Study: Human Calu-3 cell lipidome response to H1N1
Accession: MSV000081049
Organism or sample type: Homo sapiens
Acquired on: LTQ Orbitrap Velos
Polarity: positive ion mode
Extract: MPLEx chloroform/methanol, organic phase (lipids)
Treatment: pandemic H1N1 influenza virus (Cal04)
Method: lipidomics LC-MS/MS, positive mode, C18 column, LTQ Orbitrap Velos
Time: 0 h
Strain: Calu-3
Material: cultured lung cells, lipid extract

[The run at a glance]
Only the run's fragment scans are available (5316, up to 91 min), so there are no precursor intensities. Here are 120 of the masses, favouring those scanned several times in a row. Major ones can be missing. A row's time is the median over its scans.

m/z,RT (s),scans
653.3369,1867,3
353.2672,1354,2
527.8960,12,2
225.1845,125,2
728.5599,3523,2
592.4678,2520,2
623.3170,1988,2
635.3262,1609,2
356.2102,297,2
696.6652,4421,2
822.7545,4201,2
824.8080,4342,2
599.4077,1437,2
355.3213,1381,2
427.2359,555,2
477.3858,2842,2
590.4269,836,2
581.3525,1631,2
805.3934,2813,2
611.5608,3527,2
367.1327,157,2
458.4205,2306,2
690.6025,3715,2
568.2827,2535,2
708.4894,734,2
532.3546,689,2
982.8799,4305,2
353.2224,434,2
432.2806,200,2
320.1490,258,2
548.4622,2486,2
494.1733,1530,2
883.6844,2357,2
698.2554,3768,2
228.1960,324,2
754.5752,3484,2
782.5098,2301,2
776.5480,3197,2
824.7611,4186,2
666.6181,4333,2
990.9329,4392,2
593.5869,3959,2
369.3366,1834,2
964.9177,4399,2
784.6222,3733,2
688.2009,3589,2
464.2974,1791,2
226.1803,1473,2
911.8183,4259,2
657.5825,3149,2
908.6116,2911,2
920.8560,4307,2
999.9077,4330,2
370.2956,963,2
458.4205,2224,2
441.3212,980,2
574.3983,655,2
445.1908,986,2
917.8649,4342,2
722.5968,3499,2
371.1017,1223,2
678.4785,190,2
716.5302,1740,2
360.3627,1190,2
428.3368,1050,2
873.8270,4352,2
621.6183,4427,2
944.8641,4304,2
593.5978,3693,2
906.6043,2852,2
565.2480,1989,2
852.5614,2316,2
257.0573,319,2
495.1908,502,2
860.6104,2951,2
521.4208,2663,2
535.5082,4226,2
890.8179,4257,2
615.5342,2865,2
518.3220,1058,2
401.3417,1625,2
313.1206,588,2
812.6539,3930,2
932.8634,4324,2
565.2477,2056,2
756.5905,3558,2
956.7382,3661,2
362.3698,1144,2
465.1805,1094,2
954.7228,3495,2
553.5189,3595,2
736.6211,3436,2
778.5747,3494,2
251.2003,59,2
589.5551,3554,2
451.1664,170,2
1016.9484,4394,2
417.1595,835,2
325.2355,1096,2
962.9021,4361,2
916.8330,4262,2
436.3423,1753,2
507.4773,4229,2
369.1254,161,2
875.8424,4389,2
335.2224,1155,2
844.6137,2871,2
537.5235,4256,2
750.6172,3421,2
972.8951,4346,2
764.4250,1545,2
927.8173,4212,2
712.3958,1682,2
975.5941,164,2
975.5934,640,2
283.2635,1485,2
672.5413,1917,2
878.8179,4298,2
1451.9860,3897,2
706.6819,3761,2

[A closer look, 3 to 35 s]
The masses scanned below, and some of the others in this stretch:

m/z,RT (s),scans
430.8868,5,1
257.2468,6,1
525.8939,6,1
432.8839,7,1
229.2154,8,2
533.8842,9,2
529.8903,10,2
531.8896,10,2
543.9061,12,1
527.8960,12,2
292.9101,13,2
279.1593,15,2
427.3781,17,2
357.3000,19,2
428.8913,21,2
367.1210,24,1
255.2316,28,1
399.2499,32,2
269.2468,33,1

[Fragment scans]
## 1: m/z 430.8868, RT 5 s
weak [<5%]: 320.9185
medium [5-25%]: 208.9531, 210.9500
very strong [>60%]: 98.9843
Likely inorganic or metal-containing ion.

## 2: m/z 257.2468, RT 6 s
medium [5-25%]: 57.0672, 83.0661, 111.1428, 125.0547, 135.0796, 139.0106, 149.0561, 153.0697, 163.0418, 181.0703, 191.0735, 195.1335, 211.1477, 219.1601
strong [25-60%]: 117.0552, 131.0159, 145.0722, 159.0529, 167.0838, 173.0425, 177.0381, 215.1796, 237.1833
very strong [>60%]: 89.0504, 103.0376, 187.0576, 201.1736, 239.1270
Unassigned.

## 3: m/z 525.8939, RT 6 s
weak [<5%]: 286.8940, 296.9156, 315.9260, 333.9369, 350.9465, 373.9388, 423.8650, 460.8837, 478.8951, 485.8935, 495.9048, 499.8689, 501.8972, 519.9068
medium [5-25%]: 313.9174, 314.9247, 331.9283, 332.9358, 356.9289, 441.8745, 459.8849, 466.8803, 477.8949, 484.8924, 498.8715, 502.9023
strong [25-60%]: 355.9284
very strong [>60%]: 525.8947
Likely inorganic or metal-containing ion.

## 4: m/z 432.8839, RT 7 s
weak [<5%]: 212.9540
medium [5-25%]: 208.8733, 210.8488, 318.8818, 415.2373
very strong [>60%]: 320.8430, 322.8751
Likely inorganic or metal-containing ion.

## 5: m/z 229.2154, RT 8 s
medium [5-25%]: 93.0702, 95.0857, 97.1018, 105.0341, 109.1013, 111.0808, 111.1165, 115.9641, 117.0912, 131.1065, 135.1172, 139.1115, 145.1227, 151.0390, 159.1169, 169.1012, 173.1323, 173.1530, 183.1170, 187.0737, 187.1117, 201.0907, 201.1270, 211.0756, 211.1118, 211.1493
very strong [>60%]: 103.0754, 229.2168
Ion formula probably C14H29O2+.
Annotated peaks:
  93.0702: C7H9+
  95.0857: C7H11+
  97.1018: C7H13+
  103.0754: C5H11O2+
  109.1013: C8H13+
  111.0808: C7H11O+
  111.1165: C8H15+
  117.0912: C6H13O2+
  131.1065: C7H15O2+ (C7H14 lost)
  145.1227: C8H17O2+ (C6H12 lost)
  173.1530: C10H21O2+ (C4H8 lost)
  229.2168: precursor
Chance of each structure for C14H28O2 [M+H]+:
  Methyl tridecanoate, CCCCCCCCCCCCC(=O)OC: 0.32
  not listed: 0.68

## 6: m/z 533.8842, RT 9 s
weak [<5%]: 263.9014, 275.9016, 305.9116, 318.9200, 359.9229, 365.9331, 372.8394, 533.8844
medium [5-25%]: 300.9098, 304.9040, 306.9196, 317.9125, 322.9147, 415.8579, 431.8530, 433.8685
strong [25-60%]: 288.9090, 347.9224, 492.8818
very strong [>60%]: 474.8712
Likely inorganic or metal-containing ion.

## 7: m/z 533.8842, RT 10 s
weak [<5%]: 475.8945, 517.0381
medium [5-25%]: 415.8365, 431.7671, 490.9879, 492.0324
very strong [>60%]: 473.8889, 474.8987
Likely inorganic or metal-containing ion.

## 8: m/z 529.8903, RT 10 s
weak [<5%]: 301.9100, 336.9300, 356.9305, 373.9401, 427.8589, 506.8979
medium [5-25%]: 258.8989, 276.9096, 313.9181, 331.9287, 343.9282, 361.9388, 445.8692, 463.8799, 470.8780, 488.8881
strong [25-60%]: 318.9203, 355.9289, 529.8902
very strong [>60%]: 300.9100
Likely inorganic or metal-containing ion.

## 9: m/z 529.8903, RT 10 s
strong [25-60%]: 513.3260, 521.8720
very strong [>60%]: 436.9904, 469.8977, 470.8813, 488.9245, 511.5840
Likely inorganic or metal-containing ion.

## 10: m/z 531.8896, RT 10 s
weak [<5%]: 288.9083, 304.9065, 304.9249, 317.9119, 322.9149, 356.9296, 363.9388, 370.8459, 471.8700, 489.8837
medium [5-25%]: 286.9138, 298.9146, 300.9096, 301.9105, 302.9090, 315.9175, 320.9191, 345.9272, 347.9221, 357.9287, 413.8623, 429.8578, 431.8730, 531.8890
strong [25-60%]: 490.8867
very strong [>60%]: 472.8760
Likely inorganic or metal-containing ion.

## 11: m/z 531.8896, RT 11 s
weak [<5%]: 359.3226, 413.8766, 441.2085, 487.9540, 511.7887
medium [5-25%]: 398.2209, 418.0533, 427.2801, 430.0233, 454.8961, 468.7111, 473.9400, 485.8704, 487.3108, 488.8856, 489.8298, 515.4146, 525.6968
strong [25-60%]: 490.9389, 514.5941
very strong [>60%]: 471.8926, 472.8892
Likely inorganic or metal-containing ion.

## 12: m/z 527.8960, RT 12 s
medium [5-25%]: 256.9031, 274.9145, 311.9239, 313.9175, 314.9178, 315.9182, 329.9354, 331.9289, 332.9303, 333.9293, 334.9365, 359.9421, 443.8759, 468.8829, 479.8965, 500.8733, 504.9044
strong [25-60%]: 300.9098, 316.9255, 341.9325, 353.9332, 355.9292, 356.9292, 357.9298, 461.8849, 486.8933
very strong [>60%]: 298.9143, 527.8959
Likely inorganic or metal-containing ion.

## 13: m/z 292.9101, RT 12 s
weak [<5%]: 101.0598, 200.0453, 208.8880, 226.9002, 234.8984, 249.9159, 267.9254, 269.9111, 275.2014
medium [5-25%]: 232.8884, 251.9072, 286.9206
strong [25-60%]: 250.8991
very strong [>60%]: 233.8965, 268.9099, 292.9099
Likely inorganic or metal-containing ion.

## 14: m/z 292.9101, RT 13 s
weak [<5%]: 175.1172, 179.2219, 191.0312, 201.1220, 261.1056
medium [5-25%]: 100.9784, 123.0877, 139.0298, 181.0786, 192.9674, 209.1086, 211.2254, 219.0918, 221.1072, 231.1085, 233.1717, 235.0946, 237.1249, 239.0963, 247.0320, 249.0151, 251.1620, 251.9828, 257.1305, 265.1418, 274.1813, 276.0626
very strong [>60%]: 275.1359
Likely inorganic or metal-containing ion. A better scan would help confirm this.

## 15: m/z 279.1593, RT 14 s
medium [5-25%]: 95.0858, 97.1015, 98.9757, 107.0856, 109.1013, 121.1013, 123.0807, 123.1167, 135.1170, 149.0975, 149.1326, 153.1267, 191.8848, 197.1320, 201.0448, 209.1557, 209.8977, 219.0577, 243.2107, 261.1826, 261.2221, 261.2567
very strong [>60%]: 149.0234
C16H23O4+; most likely C16H22O4 as [M+H]+. No structure assigned. Likely class: Benzene and substituted derivatives.
Annotated peaks:
  95.0858: C7H11+
  97.1015: C7H13+
  107.0856: C8H11+
  109.1013: C8H13+
  121.1013: C9H13+
  123.0807: C8H11O+
  123.1167: C9H15+
  135.1170: C10H15+
  149.0234: C8H5O3+
  149.1326: C11H17+
  153.1267: C10H17O+
  197.1320: C15H17+

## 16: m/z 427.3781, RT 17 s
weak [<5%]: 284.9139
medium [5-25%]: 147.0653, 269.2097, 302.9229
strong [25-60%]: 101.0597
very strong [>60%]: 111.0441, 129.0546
C26H51O4+; most likely C26H50O4 as [M+H]+. No structure assigned. Likely class: Fatty Acyls.
Annotated peaks:
  101.0597: C5H9O2+
  111.0441: C6H7O2+
  129.0546: C6H9O3+
  147.0653: C6H11O4+
Chance of each structure for C26H50O4 [M+H]+:
  bis(8-methylnonyl) hexanedioate, CC(C)CCCCCCCOC(=O)CCCCC(=O)OCCCCCCCC(C)C: 0.21
  didecyl hexanedioate, CCCCCCCCCCOC(=O)CCCCC(=O)OCCCCCCCCCC: 0.08
  bis(5-methyl-2-propan-2-ylhexyl) hexanedioate, CC(C)CCC(COC(=O)CCCCC(=O)OCC(CCC(C)C)C(C)C)C(C)C: 0.03
  not listed: 0.68

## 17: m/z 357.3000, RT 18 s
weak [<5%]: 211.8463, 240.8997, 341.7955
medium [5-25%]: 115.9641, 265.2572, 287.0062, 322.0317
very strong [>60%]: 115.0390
C21H41O4+; most likely C21H40O4 as [M+H]+. No structure assigned. Likely class: Fatty Acyls.
Annotated peaks:
  115.0390: C5H7O3+

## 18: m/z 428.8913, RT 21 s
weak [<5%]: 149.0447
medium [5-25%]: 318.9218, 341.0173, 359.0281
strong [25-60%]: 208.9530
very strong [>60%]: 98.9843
The ion is C9H16Cl6O4P+.

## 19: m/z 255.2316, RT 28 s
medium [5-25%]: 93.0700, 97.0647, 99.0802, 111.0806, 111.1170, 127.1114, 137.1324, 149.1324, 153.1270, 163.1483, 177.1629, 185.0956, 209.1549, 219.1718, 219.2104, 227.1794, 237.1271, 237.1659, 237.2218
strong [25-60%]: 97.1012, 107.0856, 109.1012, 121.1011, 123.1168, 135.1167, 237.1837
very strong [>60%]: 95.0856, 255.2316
The ion is C16H31O2+.
Annotated peaks:
  93.0700: C7H9+
  95.0856: C7H11+
  97.0647: C6H9O+
  97.1012: C7H13+
  99.0802: C6H11O+
  107.0856: C8H11+
  109.1012: C8H13+
  111.0806: C7H11O+
  111.1170: C8H15+
  121.1011: C9H13+
  123.1168: C9H15+
  127.1114: C8H15O+
  135.1167: C10H15+
  137.1324: C10H17+
  153.1270: C10H17O+
  177.1629: C13H21+
  219.2104: C16H27+ (2 H2O lost)
  237.2218: C16H29O+ (H2O lost)
  255.2316: precursor

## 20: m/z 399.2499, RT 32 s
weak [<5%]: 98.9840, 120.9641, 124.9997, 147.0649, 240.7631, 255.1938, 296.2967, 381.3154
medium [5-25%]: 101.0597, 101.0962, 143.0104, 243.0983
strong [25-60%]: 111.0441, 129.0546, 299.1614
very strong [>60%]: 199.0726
C18H39O7P, [M+H]+: Tri(butoxyethyl)phosphate or an isomer (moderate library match). CCCCOCCOP(=O)(OCCOCCCC)OCCOCCCC. Belongs to Organic phosphoric acids and derivatives.
Annotated peaks:
  98.9840: H4O4P+
  101.0962: C6H13O+
  124.9997: C2H6O4P+
  143.0104: C2H8O5P+
  199.0726: C6H16O5P+
  243.0983: C8H20O6P+
  299.1614: C12H28O6P+

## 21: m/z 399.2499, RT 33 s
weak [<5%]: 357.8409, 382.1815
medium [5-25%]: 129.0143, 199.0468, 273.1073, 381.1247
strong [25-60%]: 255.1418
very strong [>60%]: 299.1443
The ion is C18H40O7P+. A better scan would help confirm this. Some main peaks are unassigned, so the spectrum may be mixed.

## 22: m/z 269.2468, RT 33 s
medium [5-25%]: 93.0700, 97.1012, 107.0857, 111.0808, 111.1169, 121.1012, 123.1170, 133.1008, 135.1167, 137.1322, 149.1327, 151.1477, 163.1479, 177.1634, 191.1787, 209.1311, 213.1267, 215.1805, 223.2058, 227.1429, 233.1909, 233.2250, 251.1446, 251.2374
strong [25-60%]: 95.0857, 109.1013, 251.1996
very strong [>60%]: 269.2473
C17H33O2+; most likely C17H32O2 as [M+H]+. No structure assigned.
Annotated peaks:
  93.0700: C7H9+
  95.0857: C7H11+
  97.1012: C7H13+
  107.0857: C8H11+
  109.1013: C8H13+
  111.0808: C7H11O+
  111.1169: C8H15+
  121.1012: C9H13+
  123.1170: C9H15+
  133.1008: C10H13+
  135.1167: C10H15+
  137.1322: C10H17+
  151.1477: C11H19+
  191.1787: C14H23+
  223.2058: C15H27O+ (C2H6O lost)
  251.2374: C17H31O+ (H2O lost)
  269.2473: precursor

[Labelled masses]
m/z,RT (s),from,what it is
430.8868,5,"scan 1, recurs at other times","probably an inorganic or metal-containing ion (perhaps background, or a peak's tail)"
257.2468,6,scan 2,unassigned
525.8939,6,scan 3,probably an inorganic or metal-containing ion
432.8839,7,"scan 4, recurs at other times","probably an inorganic or metal-containing ion (perhaps background, or a peak's tail)"
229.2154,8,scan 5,tentatively C14H29O2+
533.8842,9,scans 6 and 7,probably an inorganic or metal-containing ion
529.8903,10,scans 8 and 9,probably an inorganic or metal-containing ion
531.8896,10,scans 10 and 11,probably an inorganic or metal-containing ion
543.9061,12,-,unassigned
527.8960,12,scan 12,probably an inorganic or metal-containing ion
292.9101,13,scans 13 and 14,probably an inorganic or metal-containing ion
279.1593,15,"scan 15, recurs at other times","probably C16H22O4 [M+H]+ (perhaps background, or a peak's tail)"
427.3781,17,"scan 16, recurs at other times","probably C26H50O4 [M+H]+ (perhaps background, or a peak's tail)"
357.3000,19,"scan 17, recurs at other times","probably C21H40O4 [M+H]+ (perhaps background, or a peak's tail)"
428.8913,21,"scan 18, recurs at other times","probably C9H16Cl6O4P+ (perhaps background, or a peak's tail)"
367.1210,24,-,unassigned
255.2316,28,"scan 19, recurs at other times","C16H31O2+ (perhaps background, or a peak's tail)"
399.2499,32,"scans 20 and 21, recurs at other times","tentatively Tri(butoxyethyl)phosphate or an isomer, C18H39O7P [M+H]+, usually a lab contaminant (perhaps background, or a peak's tail)"
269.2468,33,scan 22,probably C17H32O2 [M+H]+